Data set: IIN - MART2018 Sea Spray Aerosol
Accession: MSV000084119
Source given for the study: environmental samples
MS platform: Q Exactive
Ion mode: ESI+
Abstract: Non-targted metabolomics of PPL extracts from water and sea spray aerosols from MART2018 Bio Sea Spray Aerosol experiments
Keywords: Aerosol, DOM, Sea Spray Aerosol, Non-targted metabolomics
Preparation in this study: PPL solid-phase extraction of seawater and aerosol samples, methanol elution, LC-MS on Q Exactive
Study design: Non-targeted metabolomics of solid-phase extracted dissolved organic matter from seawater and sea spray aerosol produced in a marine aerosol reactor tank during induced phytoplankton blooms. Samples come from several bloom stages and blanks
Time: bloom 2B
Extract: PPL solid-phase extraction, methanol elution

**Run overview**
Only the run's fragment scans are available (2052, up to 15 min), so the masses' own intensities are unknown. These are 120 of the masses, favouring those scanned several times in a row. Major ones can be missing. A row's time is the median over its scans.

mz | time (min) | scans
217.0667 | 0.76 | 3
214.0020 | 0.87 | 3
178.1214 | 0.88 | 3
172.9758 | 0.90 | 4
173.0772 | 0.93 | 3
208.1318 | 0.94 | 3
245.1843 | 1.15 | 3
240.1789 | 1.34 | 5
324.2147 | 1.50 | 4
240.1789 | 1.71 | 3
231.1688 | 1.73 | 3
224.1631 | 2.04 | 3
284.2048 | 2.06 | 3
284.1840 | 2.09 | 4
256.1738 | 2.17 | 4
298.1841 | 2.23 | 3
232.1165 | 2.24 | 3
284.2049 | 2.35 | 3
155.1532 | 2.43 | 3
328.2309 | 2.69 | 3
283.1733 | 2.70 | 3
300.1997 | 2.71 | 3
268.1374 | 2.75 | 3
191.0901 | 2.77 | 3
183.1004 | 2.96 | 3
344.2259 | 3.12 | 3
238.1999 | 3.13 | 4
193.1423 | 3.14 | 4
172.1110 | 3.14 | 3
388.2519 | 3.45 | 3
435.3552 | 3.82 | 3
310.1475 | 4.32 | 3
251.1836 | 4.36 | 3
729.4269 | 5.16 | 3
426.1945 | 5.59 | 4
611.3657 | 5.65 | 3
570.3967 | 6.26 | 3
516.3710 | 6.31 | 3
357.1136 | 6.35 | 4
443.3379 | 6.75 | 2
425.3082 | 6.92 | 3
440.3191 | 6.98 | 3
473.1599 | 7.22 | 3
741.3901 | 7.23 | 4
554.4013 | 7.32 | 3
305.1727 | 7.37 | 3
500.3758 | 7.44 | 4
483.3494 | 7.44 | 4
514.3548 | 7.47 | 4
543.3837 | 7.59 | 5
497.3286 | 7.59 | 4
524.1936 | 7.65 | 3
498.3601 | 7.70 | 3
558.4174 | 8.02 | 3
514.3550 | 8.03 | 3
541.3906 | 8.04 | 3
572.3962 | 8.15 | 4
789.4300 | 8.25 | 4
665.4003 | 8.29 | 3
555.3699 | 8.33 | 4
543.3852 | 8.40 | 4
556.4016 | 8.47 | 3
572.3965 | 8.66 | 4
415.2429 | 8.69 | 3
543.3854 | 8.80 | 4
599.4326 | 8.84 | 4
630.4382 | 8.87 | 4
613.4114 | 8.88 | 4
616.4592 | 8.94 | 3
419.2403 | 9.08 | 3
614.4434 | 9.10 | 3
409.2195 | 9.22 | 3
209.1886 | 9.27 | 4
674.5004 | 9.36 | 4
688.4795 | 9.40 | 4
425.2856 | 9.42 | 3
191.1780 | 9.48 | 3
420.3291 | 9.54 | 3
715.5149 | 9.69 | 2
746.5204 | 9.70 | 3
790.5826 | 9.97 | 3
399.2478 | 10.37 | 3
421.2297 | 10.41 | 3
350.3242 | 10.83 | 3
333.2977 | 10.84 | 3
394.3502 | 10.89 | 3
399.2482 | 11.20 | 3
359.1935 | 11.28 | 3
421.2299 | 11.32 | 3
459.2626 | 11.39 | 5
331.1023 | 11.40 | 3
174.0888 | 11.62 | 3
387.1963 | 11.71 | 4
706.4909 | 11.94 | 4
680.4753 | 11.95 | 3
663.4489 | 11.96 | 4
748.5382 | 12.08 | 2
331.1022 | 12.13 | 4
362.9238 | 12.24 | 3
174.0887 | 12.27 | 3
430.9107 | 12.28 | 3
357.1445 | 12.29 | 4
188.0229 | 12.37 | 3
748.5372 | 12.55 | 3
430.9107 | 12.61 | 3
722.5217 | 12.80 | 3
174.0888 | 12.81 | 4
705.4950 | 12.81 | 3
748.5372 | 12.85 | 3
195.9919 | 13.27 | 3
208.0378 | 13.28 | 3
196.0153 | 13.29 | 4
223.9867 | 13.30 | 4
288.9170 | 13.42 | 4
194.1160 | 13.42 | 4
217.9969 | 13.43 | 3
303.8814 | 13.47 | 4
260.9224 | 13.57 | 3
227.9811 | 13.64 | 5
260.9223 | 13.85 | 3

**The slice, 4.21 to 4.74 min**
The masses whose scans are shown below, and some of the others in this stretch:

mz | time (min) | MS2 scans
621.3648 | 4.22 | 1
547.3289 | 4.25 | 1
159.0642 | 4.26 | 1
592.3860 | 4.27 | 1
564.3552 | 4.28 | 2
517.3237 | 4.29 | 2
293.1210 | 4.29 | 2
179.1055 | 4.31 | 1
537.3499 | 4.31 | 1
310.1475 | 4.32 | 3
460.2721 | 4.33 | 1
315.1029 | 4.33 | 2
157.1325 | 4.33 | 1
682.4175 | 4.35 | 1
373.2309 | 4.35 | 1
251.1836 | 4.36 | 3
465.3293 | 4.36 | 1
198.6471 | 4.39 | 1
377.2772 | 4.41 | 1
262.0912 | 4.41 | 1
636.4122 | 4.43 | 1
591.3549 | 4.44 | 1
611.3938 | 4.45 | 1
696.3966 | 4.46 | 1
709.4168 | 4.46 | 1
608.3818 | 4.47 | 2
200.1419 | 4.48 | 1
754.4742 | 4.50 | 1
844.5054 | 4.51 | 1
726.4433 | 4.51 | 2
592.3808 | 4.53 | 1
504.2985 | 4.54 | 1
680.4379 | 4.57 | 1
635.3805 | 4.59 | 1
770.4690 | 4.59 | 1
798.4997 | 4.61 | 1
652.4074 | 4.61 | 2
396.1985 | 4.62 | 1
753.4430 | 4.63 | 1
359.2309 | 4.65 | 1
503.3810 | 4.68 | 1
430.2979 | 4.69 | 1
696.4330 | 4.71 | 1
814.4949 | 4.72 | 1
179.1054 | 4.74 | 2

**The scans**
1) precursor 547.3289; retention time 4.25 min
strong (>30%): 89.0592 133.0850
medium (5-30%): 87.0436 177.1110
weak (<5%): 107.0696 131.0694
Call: Likely dodecaethylene glycol, OCCOCCOCCOCCOCCOCCOCCOCCOCCOCCOCCOCCO (C24H50O13, [M+H]+). Class: Organooxygen compounds.
Assigned peaks:
m/z 87.0436 C4H7O2+
m/z 89.0592 C4H9O2+ (*CCOCCO)
m/z 133.0850 C6H13O3+ (*CCOCCOCCO)
m/z 177.1110 C8H17O4+ (*CCOCCOCCOCCO)
Chance of each structure for C24H50O13 [M+H]+:
dodecaethylene glycol, OCCOCCOCCOCCOCCOCCOCCOCCOCCOCCOCCOCCO 0.84
something else 0.16

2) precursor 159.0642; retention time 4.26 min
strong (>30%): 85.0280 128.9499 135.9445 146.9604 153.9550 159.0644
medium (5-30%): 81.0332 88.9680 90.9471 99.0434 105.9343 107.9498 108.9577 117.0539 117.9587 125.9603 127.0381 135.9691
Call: Reads as inorganic or metal-containing ion.

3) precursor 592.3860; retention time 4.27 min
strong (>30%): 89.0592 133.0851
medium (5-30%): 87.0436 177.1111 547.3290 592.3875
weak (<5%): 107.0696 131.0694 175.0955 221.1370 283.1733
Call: C26H58NO13+; most likely C26H54O13 as [M+NH4]+. No structure assigned. Class: Organooxygen compounds.
Assigned peaks:
m/z 87.0436 C4H7O2+
m/z 89.0592 C4H9O2+
m/z 131.0694 C6H11O3+
m/z 133.0851 C6H13O3+
m/z 177.1111 C8H17O4+
m/z 221.1370 C10H21O5+
m/z 547.3290 C24H51O13+ (loss of C2H7N)
m/z 592.3875 precursor
Chance of each structure for C26H54O13 [M+NH4]+:
CCOCCOCCOCCOCCOCCOCCOCCOCCOCCOCCOCCOCCO 0.43
OCCOCCOCCOCCOCCOCCCCOCCOCCOCCOCCOCCOCCO 0.05
something else 0.52

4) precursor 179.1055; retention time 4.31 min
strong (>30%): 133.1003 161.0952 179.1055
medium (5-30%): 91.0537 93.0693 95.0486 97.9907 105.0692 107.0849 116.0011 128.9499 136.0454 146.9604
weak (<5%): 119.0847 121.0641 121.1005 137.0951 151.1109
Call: C11H15O2+; most likely C11H14O2 as [M+H]+. No structure assigned.
Assigned peaks:
m/z 91.0537 C7H7+ (loss of C4H8O2)
m/z 93.0693 C7H9+ (loss of C4H6O2)
m/z 95.0486 C6H7O+ (loss of C5H8O)
m/z 105.0692 C8H9+ (loss of C3H6O2)
m/z 107.0849 C8H11+ (loss of C3H4O2)
m/z 119.0847 C9H11+ (loss of C2H4O2)
m/z 121.0641 C8H9O+ (loss of C3H6O)
m/z 121.1005 C9H13+ (loss of C2H2O2)
m/z 133.1003 C10H13+ (loss of CH2O2)
m/z 137.0951 C9H13O+ (loss of C2H2O)
m/z 151.1109 C10H15O+ (loss of CO)
m/z 161.0952 C11H13O+ (loss of H2O)
m/z 179.1055 precursor
Chance of each structure:
Loliolide, CC1(C)CC(O)CC2(C)OC(=O)C=C12 as [M+H-H2O]+ 0.19
4a,7-dimethyl-6,8a-dihydro-5H-chromen-2-one, CC1=CC2OC(=O)C=CC2(C)CC1 as [M+H]+ 0.04
something else 0.77

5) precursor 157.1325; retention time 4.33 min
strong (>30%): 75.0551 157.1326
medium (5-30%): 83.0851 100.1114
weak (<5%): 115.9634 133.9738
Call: Tentatively 1-cyclohexyl-3-methylurea, CNC(=O)NC1CCCCC1 (C8H16N2O, [M+H]+).
Assigned peaks:
m/z 75.0551 C2H7N2O+ (loss of C6H10)
m/z 83.0851 C6H11+ (loss of C2H6N2O)
m/z 100.1114 C6H14N+ (loss of C2H3NO)
m/z 157.1326 precursor
Chance of each structure for C8H16N2O [M+H]+:
1-cyclohexyl-3-methylurea, CNC(=O)NC1CCCCC1 0.61
something else 0.39

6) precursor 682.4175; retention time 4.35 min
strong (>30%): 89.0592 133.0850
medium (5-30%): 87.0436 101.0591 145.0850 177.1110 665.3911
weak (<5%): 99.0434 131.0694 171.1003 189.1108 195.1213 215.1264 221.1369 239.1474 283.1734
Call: C29H64NO16+; most likely C29H60O16 as [M+NH4]+. No structure assigned.
Assigned peaks:
m/z 87.0436 C4H7O2+
m/z 89.0592 C4H9O2+
m/z 101.0591 C5H9O2+
m/z 133.0850 C6H13O3+
m/z 145.0850 C7H13O3+
m/z 177.1110 C8H17O4+
m/z 189.1108 C9H17O4+
m/z 239.1474 C10H23O6+
m/z 665.3911 C29H61O16+ (loss of NH3)
Chance of each structure for C29H60O16 [M+NH4]+:
OCCOCCOCCOCCOCCOCCOCCOCC(O)COCCOCCOCCOCCOCCOCCO (in silico) 0.09
COC(O)COCCOCCOCCOCCOCCOCCOCCOCCOCCOCCOCCOCCOCCO 0.05
OCCOCCOCCOCCOCCOCCOCC(O)CC(O)COCCOCCOCCOCCOCCOCCO (in silico) 0.03
something else 0.83

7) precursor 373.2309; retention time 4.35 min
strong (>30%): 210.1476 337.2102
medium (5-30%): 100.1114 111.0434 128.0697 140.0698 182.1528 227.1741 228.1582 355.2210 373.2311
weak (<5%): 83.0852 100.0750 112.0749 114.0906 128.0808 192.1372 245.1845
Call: Likely O=C(O)CCCCC(=O)NCCCCCCNC(=O)CCCCC(=O)O (C18H32N2O6, [M+H]+).
Assigned peaks:
m/z 100.1114 C6H14N+
m/z 111.0434 C6H7O2+
m/z 128.0697 C6H10NO2+
m/z 140.0698 C7H10NO2+
m/z 182.1528 C11H20NO+
m/z 210.1476 C12H20NO2+
m/z 227.1741 C12H23N2O2+
m/z 228.1582 C12H22NO3+ (*CCCCCCNC(=O)CCCCC(=O)O)
m/z 245.1845 C12H25N2O3+ (*NCCCCCCNC(=O)CCCCC(=O)O)
m/z 337.2102 C18H29N2O4+ (loss of 2 H2O)
m/z 355.2210 C18H31N2O5+ (loss of H2O)
m/z 373.2311 precursor
Chance of each structure for C18H32N2O6 [M+H]+:
O=C(O)CCCCC(=O)NCCCCCCNC(=O)CCCCC(=O)O 0.75
something else 0.25

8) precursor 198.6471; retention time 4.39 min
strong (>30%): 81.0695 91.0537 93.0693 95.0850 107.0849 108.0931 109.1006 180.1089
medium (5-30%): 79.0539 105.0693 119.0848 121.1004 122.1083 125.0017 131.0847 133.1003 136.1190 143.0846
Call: No confident formula. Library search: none.

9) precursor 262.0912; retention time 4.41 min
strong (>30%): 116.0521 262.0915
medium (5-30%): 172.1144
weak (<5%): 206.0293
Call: Ion formula probably C11H20NO2S2+.
Assigned peaks:
m/z 116.0521 C5H10NS+
m/z 172.1144 C9H18NS+ (loss of C2H2O2S)
m/z 206.0293 C7H12NO2S2+ (loss of C4H8)
m/z 262.0915 precursor

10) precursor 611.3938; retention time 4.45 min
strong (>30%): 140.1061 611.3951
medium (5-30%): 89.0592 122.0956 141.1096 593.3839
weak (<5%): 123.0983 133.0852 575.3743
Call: Mass differences fit H2O to 593.3839. Low-mass fragments fit 140.1061 C8H14NO+, 122.0956 C8H12N+, 89.0592 C4H9O2+. No confident formula. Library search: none.

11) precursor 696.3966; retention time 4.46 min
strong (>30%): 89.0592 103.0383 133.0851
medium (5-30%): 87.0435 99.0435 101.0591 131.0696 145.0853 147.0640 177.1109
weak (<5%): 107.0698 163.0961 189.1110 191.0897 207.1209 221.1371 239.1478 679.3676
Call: Candidate ion formulas, none certain: C29H62NO17+ 0.52. If right, neutral C29H58O17, [M+NH4]+. If C29H62NO17+: fragments: 239.1478 C10H23O6+, 221.1371 C10H21O5+, 207.1209 C9H19O5+, 191.0897 C8H15O5+, 189.1110 C9H17O4+, 177.1109 C8H17O4+, 147.0640 C6H11O4+, 145.0853 C7H13O3+, 133.0851 C6H13O3+, 131.0696 C6H11O3+, 107.0698 C4H11O3+, 103.0383 C4H7O3+, 101.0591 C5H9O2+, 99.0435 C5H7O2+, 89.0592 C4H9O2+, 87.0435 C4H7O2+. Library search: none.

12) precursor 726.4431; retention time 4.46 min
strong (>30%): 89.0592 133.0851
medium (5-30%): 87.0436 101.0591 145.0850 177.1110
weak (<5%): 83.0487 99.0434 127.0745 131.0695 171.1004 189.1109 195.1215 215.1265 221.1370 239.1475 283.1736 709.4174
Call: C31H68NO17+; most likely C31H64O17 as [M+NH4]+. No structure assigned. Class: Glycerolipids.
Assigned peaks:
m/z 87.0436 C4H7O2+
m/z 89.0592 C4H9O2+
m/z 101.0591 C5H9O2+
m/z 131.0695 C6H11O3+
m/z 133.0851 C6H13O3+
m/z 145.0850 C7H13O3+
m/z 177.1110 C8H17O4+
m/z 221.1370 C10H21O5+
Chance of each structure for C31H64O17 [M+NH4]+:
OCCOCCOCCOCCOCCOCCOCCOCC(O)COCCOCCOCCOCCOCCOCCOCCO (in silico) 0.07
OCCOCCOCCOCCOCCOCCOCCOCCOCC(O)COCCOCCOCCOCCOCCOCCO (in silico) 0.03
something else 0.90

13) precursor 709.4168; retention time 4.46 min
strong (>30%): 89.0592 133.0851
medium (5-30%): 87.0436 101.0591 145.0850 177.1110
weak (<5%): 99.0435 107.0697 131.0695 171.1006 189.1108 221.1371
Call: Elutes with scan 12, and the two masses fit one molecule, C31H64O17, as [M+NH4]+ there and [M+H]+ here. That would make the ion C31H65O17+.
Assigned peaks:
m/z 87.0436 C4H7O2+
m/z 89.0592 C4H9O2+
m/z 101.0591 C5H9O2+
m/z 133.0851 C6H13O3+
m/z 145.0850 C7H13O3+
m/z 177.1110 C8H17O4+

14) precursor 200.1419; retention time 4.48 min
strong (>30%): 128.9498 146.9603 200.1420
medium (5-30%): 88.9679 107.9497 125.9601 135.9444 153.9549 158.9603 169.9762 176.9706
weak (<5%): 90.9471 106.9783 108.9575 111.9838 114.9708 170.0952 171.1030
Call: Reads as inorganic or metal-containing ion.

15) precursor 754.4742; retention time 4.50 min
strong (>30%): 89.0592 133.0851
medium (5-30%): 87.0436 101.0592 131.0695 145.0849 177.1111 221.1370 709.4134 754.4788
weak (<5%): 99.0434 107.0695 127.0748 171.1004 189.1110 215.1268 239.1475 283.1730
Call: [M+NH4]+ of C33H68O17; a weak lead is OCCCOCCOCCOCCOCCOCCOCCOCCOCCOCCOCCOCCOCCOCCOCCOCCO or something close to it.
Assigned peaks:
m/z 87.0436 C4H7O2+
m/z 89.0592 C4H9O2+
m/z 101.0592 C5H9O2+
m/z 131.0695 C6H11O3+
m/z 133.0851 C6H13O3+
m/z 145.0849 C7H13O3+
m/z 177.1111 C8H17O4+
m/z 221.1370 C10H21O5+
m/z 239.1475 C10H23O6+
m/z 754.4788 precursor

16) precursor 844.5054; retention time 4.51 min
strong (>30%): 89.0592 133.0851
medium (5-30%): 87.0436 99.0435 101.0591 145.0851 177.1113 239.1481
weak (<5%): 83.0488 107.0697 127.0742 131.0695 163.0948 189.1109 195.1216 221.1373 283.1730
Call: Ion formula probably C36H78NO20+.
Assigned peaks:
m/z 87.0436 C4H7O2+
m/z 89.0592 C4H9O2+
m/z 99.0435 C5H7O2+
m/z 101.0591 C5H9O2+
m/z 107.0697 C4H11O3+
m/z 133.0851 C6H13O3+
m/z 145.0851 C7H13O3+
m/z 177.1113 C8H17O4+
m/z 189.1109 C9H17O4+
m/z 239.1481 C10H23O6+

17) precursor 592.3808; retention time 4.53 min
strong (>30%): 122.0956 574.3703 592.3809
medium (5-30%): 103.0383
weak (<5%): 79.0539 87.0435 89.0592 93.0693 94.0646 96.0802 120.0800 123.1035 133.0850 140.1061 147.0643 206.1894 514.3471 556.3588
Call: [M+H]+ of C33H53NO8; a weak lead is Edpetiline, CC1CCC2N(C1)CC1C3CC4C(CC(=O)C5CC(OC6OC(CO)C(O)C(O)C6O)CCC54C)C3CCC1C2(C)O or something close to it.
Assigned peaks:
m/z 87.0435 C4H7O2+
m/z 103.0383 C4H7O3+
m/z 120.0800 C8H10N+
m/z 122.0956 C8H12N+
m/z 140.1061 C8H14NO+
m/z 206.1894 C14H24N+
m/z 574.3703 C33H52NO7+ (loss of H2O)
m/z 592.3809 precursor
Chance of each structure for C33H53NO8 [M+H]+:
Edpetiline, CC1CCC2N(C1)CC1C3CC4C(CC(=O)C5CC(OC6OC(CO)C(O)C(O)C6O)CCC54C)C3CCC1C2(C)O 0.36
CC1CCC2(C)N(C1)CC1C3CC4C(CC(=O)C5CC(OC6OC(O)C(O)C(O)C6O)CCC54C)C3CCC1C2(C)O 0.07
something else 0.57

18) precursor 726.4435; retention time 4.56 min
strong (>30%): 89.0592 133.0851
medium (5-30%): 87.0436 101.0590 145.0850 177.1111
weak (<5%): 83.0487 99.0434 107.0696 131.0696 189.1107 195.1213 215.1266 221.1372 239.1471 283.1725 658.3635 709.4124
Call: C31H68NO17+; most likely C31H64O17 as [M+NH4]+. No structure assigned. Class: Glycerolipids.
Assigned peaks:
m/z 87.0436 C4H7O2+
m/z 89.0592 C4H9O2+
m/z 101.0590 C5H9O2+
m/z 131.0696 C6H11O3+
m/z 133.0851 C6H13O3+
m/z 145.0850 C7H13O3+
m/z 177.1111 C8H17O4+
Chance of each structure for C31H64O17 [M+NH4]+:
OCCOCCOCCOCCOCCOCCOCCOCC(O)COCCOCCOCCOCCOCCOCCOCCO (in silico) 0.07
OCCOCCOCCOCCOCCOCCOCCOCCOCC(O)COCCOCCOCCOCCOCCOCCO (in silico) 0.03
something else 0.90

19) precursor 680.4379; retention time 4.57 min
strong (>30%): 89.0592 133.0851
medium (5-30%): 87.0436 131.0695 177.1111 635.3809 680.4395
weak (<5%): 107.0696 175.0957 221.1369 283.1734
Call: C30H66NO15+; most likely C30H62O15 as [M+NH4]+. No structure assigned. Class: Organooxygen compounds.
Assigned peaks:
m/z 87.0436 C4H7O2+
m/z 89.0592 C4H9O2+
m/z 131.0695 C6H11O3+
m/z 133.0851 C6H13O3+
m/z 177.1111 C8H17O4+
m/z 635.3809 C28H59O15+ (loss of C2H7N)
m/z 680.4395 precursor
Chance of each structure for C30H62O15 [M+NH4]+:
CCOCCOCCOCCOCCOCCOCCOCCOCCOCCOCCOCCOCCOCCOCCO 0.43
OCCOCCOCCOCCOCCOCCOCCCCOCCOCCOCCOCCOCCOCCOCCO 0.17
something else 0.40

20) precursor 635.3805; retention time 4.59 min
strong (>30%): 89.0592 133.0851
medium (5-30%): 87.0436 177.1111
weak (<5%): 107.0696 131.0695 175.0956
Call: Likely HO-PEG14-OH, OCCOCCOCCOCCOCCOCCOCCOCCOCCOCCOCCOCCOCCOCCO (C28H58O15, [M+H]+). Class: Organooxygen compounds.
Assigned peaks:
m/z 87.0436 C4H7O2+
m/z 89.0592 C4H9O2+ (*CCOCCO)
m/z 131.0695 C6H11O3+
m/z 133.0851 C6H13O3+ (*CCOCCOCCO)
m/z 177.1111 C8H17O4+ (*CCOCCOCCOCCO)
Chance of each structure for C28H58O15 [M+H]+:
HO-PEG14-OH, OCCOCCOCCOCCOCCOCCOCCOCCOCCOCCOCCOCCOCCOCCO 0.83
something else 0.17

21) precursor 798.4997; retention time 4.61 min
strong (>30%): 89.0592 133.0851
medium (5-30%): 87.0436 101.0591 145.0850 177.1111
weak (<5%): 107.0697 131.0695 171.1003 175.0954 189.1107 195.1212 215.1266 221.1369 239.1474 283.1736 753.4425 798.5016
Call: Ion formula probably C35H76NO18+.
Assigned peaks:
m/z 87.0436 C4H7O2+
m/z 89.0592 C4H9O2+
m/z 101.0591 C5H9O2+
m/z 131.0695 C6H11O3+
m/z 133.0851 C6H13O3+
m/z 145.0850 C7H13O3+
m/z 177.1111 C8H17O4+
m/z 239.1474 C10H23O6+
m/z 798.5016 precursor
Chance of each structure for C35H72O18 [M+NH4]+:
COCCOCCOCCOCCOCCOCCOCCOCCOCCOCCOCCOCCOCCOCCOCCOCCOCCO 0.17
OCCOCCOCCOCCOCCOCCOCCOCCOCCCOCCOCCOCCOCCOCCOCCOCCOCCO (in silico) 0.04
something else 0.79

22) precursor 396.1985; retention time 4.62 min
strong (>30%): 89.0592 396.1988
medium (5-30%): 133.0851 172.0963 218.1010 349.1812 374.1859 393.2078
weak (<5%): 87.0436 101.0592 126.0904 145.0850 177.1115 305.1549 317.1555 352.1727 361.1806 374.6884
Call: Low-mass fragments fit 145.0850 C7H13O3+, 133.0851 C6H13O3+, 126.0904 C7H12NO+, 101.0592 C5H9O2+, 89.0592 C4H9O2+, 87.0436 C4H7O2+. Candidate ion formulas, none certain: C20H30NO7+ 0.29. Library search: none.

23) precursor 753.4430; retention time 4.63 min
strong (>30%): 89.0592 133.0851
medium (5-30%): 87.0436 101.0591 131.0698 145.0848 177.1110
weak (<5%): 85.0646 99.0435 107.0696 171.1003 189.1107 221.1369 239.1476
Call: Ion formula probably C33H69O18+.
Assigned peaks:
m/z 87.0436 C4H7O2+
m/z 89.0592 C4H9O2+
m/z 101.0591 C5H9O2+
m/z 131.0698 C6H11O3+
m/z 133.0851 C6H13O3+
m/z 145.0848 C7H13O3+
m/z 177.1110 C8H17O4+

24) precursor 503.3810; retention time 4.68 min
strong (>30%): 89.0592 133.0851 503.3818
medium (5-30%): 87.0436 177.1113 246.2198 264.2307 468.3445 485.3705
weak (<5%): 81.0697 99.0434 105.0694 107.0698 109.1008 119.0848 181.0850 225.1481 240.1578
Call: Ion formula probably C30H51N2O4+.
Assigned peaks:
m/z 87.0436 C4H7O2+
m/z 109.1008 C8H13+
m/z 246.2198 C17H28N+
m/z 264.2307 C17H30NO+
m/z 468.3445 C30H46NO3+ (loss of H2O + NH3)
m/z 485.3705 C30H49N2O3+ (loss of H2O)
m/z 503.3818 precursor

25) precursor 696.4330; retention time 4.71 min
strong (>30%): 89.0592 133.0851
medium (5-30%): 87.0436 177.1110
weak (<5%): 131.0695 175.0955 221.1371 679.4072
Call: Likely HO-PEG15-OH, OCCOCCOCCOCCOCCOCCOCCOCCOCCOCCOCCOCCOCCOCCOCCO (C30H62O16, [M+NH4]+). Class: Organooxygen compounds.
Assigned peaks:
m/z 87.0436 C4H7O2+
m/z 89.0592 C4H9O2+ (*CCOCCO)
m/z 131.0695 C6H11O3+
m/z 133.0851 C6H13O3+ (*CCOCCOCCO)
m/z 177.1110 C8H17O4+ (*CCOCCOCCOCCO)
Chance of each structure for C30H62O16 [M+NH4]+:
HO-PEG15-OH, OCCOCCOCCOCCOCCOCCOCCOCCOCCOCCOCCOCCOCCOCCOCCO 0.89
something else 0.11

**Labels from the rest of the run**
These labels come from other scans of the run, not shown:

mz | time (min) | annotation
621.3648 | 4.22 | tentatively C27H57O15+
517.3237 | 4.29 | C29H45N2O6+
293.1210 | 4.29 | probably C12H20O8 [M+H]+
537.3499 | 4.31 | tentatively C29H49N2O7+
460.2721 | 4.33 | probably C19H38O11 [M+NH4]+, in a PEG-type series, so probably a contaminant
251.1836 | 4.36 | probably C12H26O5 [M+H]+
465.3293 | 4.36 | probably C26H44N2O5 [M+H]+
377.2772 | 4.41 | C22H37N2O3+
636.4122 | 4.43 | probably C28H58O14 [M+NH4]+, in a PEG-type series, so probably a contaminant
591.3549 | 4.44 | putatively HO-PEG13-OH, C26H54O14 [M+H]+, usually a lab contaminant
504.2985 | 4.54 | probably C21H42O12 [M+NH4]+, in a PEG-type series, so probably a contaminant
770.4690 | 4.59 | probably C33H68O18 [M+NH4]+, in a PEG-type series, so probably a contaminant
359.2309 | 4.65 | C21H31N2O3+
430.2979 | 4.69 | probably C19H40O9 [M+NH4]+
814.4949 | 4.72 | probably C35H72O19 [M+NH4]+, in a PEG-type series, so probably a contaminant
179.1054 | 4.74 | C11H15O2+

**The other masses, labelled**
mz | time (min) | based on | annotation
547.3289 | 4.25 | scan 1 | likely dodecaethylene glycol, C24H50O13 [M+H]+, usually a lab contaminant
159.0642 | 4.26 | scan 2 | probably an inorganic or metal-containing ion
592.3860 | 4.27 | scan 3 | probably C26H54O13 [M+NH4]+, in a PEG-type series, so probably a contaminant
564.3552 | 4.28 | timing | probably [M+NH4]+ of the molecule that gives 547.3289 (likely dodecaethylene glycol), usually a lab contaminant
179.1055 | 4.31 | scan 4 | probably C11H14O2 [M+H]+
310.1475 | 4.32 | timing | probably [M+NH4]+ of the molecule that gives 293.1210 (C12H20O8)
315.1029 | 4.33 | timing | probably [M+Na]+ of the molecule that gives 293.1210 (C12H20O8)
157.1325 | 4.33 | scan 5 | tentatively 1-cyclohexyl-3-methylurea, C8H16N2O [M+H]+, usually a lab contaminant
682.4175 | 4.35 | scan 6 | probably C29H60O16 [M+NH4]+, in a PEG-type series, so probably a contaminant
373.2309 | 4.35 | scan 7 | likely O=C(O)CCCCC(=O)NCCCCCCNC(=O)CCCCC(=O)O, C18H32N2O6 [M+H]+, usually a lab contaminant
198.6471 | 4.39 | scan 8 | not assigned
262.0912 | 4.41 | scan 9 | tentatively C11H20NO2S2+
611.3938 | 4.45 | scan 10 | not assigned
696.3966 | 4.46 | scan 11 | not assigned
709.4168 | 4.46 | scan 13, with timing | probably [M+H]+ of the molecule that gives 726.4433 (C31H64O17), in a PEG-type series, so probably a contaminant
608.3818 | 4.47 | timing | probably [M+NH4]+ of the molecule that gives 591.3549 (putatively HO-PEG13-OH), usually a lab contaminant
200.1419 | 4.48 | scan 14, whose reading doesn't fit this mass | not assigned
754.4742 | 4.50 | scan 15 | tentatively OCCCOCCOCCOCCOCCOCCOCCOCCOCCOCCOCCOCCOCCOCCOCCOCCO or an isomer, C33H68O17 [M+NH4]+, usually a lab contaminant
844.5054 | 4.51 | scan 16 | tentatively C36H78NO20+
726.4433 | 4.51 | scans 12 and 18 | probably C31H64O17 [M+NH4]+, in a PEG-type series, so probably a contaminant
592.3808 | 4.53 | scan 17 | tentatively Edpetiline or an isomer, C33H53NO8 [M+H]+
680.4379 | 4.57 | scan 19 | probably C30H62O15 [M+NH4]+, in a PEG-type series, so probably a contaminant
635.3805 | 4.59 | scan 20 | likely HO-PEG14-OH, C28H58O15 [M+H]+, usually a lab contaminant
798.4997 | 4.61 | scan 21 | tentatively C35H76NO18+
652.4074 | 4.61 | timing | probably [M+NH4]+ of the molecule that gives 635.3805 (likely HO-PEG14-OH), usually a lab contaminant
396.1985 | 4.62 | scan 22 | not assigned
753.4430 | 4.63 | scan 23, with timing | probably [M+H]+ of the molecule that gives 770.4690 (C33H68O18), in a PEG-type series, so probably a contaminant
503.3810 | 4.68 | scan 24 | tentatively C30H51N2O4+
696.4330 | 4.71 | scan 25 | likely HO-PEG15-OH, C30H62O16 [M+NH4]+, usually a lab contaminant

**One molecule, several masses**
- At 4.25 min, 2 masses probably come from one molecule, likely dodecaethylene glycol (C24H50O13), usually a lab contaminant: 547.3289 [M+H]+ and 564.3552 [M+NH4]+.
- At 4.29 min, 3 masses probably come from one molecule, C12H20O8: 293.1210 [M+H]+, 315.1029 [M+Na]+ and 310.1475 [M+NH4]+.
- At 4.44 min, 2 masses probably come from one molecule, putatively HO-PEG13-OH (C26H54O14), usually a lab contaminant: 591.3549 [M+H]+ and 608.3818 [M+NH4]+.
- At 4.51 min, 2 masses probably come from one molecule, C31H64O17, in a PEG-type series, so probably a contaminant: 726.4433 [M+NH4]+ and 709.4168 [M+H]+.
- At 4.59 min, 2 masses probably come from one molecule, likely HO-PEG14-OH (C28H58O15), usually a lab contaminant: 635.3805 [M+H]+ and 652.4074 [M+NH4]+.
- At 4.59 min, 2 masses probably come from one molecule, C33H68O18, in a PEG-type series, so probably a contaminant: 770.4690 [M+NH4]+ and 753.4430 [M+H]+.